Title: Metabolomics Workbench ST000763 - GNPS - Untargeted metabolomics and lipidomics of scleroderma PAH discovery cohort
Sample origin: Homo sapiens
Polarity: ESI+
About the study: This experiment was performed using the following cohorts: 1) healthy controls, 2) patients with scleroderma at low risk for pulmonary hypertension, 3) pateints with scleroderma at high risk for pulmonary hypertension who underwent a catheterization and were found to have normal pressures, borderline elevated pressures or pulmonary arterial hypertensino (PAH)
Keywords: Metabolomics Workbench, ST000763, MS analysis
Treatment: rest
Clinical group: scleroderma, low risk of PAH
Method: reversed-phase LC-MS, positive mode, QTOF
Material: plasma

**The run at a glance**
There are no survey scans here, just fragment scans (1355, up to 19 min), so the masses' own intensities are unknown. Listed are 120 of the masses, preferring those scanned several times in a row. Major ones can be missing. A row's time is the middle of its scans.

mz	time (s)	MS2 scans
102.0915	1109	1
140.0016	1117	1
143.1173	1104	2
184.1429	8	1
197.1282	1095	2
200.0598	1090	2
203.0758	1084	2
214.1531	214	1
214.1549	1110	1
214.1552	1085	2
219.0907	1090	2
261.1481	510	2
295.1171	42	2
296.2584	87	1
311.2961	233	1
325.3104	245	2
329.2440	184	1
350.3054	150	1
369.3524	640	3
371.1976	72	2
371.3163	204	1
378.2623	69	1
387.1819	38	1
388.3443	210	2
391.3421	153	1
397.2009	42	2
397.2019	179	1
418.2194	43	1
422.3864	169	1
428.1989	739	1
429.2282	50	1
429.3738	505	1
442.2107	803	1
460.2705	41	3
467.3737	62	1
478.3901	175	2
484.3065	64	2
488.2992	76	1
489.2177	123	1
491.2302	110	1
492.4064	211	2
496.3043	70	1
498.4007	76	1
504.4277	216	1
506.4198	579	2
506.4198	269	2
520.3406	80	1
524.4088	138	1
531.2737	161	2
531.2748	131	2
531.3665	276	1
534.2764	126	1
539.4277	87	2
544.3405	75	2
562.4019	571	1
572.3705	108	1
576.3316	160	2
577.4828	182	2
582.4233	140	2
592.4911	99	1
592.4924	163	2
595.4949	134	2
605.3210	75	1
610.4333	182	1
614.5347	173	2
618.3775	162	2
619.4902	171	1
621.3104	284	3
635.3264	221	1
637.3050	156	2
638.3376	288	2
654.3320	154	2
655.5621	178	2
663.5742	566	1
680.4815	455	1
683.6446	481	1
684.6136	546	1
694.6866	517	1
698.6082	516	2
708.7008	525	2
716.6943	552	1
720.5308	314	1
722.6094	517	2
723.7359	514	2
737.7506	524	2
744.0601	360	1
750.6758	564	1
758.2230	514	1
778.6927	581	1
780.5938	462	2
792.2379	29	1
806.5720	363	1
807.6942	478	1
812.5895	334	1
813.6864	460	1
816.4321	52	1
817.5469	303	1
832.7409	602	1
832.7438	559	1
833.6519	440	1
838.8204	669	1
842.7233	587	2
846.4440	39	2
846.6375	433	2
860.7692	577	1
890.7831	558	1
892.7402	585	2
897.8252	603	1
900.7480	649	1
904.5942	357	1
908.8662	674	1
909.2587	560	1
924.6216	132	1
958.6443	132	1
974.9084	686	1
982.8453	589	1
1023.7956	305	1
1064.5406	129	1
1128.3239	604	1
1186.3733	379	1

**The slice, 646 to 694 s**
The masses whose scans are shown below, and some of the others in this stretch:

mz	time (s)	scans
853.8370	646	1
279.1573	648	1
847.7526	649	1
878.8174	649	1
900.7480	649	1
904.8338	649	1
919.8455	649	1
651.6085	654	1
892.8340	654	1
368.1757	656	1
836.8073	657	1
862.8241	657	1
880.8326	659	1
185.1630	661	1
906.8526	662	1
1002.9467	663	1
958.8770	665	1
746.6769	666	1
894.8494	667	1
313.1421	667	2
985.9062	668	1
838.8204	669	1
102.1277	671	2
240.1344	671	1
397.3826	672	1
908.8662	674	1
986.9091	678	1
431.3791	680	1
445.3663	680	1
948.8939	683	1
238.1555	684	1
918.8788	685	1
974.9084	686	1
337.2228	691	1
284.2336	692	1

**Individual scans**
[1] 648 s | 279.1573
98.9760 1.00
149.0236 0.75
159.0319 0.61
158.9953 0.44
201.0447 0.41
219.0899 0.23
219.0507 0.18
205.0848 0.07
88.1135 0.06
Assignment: Probably not a sample metabolite as such: calcium adduct ion, CaC10H27N2O4+. Estimated probability 0.73.

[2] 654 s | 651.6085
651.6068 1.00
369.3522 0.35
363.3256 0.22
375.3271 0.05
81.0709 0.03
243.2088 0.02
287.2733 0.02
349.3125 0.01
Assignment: A weak lead: CE 18:1, C45H78O2, [M+H]+. Estimated probability 0.60.
Assigned peaks: m/z 651.6068 C45H79O2+ (precursor); m/z 375.3271 C25H43O2+; m/z 369.3522 C27H45+; m/z 363.3256 C24H43O2+; m/z 349.3125 C23H41O2+; m/z 287.2733 C21H35+; m/z 81.0709 C6H9+

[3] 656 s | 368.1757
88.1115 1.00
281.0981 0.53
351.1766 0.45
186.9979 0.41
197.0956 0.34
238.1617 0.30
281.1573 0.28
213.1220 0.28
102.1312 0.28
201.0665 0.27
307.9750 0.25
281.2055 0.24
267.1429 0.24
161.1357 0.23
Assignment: By mass alone: 88.1115 C5H14N+. No formula scored well. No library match.

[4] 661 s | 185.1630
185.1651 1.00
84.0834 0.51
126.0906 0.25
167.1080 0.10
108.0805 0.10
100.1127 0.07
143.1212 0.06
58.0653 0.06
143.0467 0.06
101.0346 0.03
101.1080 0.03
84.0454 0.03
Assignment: Best ion formula, uncertain: C10H21N2O+.

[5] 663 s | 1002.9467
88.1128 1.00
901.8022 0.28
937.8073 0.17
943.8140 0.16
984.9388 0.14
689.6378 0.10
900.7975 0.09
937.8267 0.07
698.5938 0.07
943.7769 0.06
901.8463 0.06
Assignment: Best ion formula, uncertain: C64H124NO6+. This scan alone may not settle the call. Estimated probability 0.70.
Assigned peaks: m/z 984.9388 C64H122NO5+

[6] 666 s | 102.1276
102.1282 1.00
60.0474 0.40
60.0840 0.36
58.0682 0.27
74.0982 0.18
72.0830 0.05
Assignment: Best ion formula, uncertain: C6H16N+. Possibly formed in the source. Much of the strong signal is not assigned to this ion.

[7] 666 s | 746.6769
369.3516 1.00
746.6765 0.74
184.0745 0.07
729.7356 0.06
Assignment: Probably CE 24:4, C51H84O2, as [M+NH4]+. Estimated probability 0.72.
Assigned peaks: m/z 746.6765 C51H88NO2+ (precursor); m/z 369.3516 C27H45+

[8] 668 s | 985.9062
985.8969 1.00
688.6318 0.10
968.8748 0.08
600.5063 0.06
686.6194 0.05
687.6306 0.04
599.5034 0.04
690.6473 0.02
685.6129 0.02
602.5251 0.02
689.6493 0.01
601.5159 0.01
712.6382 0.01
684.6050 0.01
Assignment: Composition C63H118NO6+; not identified further. Estimated probability 0.94. Likely class: Glycerolipids. The selected precursor is its M+1 isotope peak.

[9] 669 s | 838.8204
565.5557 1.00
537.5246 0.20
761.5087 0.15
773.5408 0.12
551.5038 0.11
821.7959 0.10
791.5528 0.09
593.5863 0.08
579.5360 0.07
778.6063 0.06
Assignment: Best ion formula, uncertain: C53H108NO5+.
Assigned peaks: m/z 821.7959 C53H105O5+; m/z 593.5863 C39H77O3+; m/z 565.5557 C37H73O3+; m/z 537.5246 C35H69O3+

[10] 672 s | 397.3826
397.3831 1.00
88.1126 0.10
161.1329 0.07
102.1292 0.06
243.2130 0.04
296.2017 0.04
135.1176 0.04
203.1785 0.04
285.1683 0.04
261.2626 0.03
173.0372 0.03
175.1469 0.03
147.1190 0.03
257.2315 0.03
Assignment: Best ion formula, uncertain: C29H49+.

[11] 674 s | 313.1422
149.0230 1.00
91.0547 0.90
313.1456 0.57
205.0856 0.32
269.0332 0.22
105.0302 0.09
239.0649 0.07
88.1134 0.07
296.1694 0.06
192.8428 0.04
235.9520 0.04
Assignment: [M+H]+ of C19H20O4; probably Benzyl butyl phthalate, CCCCOC(=O)c1ccccc1C(=O)OCc1ccccc1 or a near isomer. This scan alone may not settle the call. Estimated probability 0.77.
Assigned peaks: m/z 313.1456 C19H21O4+ (precursor); m/z 205.0856 C12H13O3+; m/z 149.0230 C8H5O3+; m/z 91.0547 C7H7+

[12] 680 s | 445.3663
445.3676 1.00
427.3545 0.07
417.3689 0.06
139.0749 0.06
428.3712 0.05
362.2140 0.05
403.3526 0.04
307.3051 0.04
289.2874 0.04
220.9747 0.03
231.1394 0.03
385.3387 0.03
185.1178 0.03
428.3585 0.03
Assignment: Best ion formula, uncertain: C29H49O3+. This scan alone may not settle the call.

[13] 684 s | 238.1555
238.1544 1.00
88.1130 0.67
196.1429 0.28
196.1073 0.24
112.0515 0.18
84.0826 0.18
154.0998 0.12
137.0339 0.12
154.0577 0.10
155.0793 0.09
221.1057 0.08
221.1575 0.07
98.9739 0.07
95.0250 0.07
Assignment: Best ion formula, uncertain: C12H20N3O2+. Another ion of the same compound would help confirm this. Estimated probability 0.71.
Assigned peaks: m/z 238.1544 C12H20N3O2+ (precursor); m/z 196.1073 C9H14N3O2+; m/z 137.0339 C6H5N2O2+; m/z 112.0515 C4H6N3O+; m/z 95.0250 C4H3N2O+; m/z 88.1130 C5H14N+

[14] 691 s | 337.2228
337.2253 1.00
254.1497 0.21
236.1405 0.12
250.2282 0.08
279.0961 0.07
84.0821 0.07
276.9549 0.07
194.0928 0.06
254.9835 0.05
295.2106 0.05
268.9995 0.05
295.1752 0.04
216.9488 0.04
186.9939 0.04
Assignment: Precursor loses C2H2O to 295.2106, C3H6 to 295.1752. No formula scored well. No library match.

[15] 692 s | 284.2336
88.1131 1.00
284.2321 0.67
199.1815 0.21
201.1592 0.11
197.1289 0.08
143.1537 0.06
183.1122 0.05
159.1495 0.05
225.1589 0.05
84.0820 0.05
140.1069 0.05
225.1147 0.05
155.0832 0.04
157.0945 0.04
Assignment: By mass alone: 143.1537 C8H19N2+, 88.1131 C5H14N+. Ranked ion formulas (unconfirmed): C15H30N3O2+ 0.34. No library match.

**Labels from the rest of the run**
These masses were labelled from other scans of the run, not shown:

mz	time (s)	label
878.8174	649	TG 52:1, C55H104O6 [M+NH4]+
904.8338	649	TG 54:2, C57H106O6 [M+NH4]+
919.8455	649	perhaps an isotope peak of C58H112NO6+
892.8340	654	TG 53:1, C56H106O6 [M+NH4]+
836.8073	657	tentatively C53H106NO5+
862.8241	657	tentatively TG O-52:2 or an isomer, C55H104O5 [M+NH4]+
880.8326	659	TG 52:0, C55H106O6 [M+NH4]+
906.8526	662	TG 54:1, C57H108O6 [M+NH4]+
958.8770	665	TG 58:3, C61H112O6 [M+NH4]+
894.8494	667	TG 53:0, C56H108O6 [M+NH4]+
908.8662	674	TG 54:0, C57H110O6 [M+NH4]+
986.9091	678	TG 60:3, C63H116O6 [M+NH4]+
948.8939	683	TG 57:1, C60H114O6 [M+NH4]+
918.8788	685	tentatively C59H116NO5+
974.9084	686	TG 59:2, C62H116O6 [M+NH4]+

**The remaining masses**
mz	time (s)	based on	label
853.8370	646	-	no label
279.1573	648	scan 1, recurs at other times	probably a calcium adduct ion (perhaps background, or a peak's tail)
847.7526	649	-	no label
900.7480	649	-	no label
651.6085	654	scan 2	tentatively CE 18:1, C45H78O2 [M+H]+
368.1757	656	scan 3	no label
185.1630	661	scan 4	tentatively C10H21N2O+
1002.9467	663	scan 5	tentatively C64H124NO6+
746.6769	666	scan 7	likely CE 24:4, C51H84O2 [M+NH4]+
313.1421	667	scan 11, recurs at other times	likely Benzyl butyl phthalate or an isomer, C19H20O4 [M+H]+, usually a lab contaminant (perhaps background, or a peak's tail)
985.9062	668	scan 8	perhaps an isotope peak of C63H118NO6+
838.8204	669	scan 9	tentatively C53H108NO5+
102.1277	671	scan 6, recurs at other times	tentatively C6H16N+ (the spectrum may be mixed) (perhaps background, or a peak's tail)
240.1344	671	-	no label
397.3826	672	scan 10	tentatively C29H49+
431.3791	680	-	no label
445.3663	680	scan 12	tentatively C29H49O3+
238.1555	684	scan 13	tentatively C12H20N3O2+
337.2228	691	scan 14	no label
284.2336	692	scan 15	no label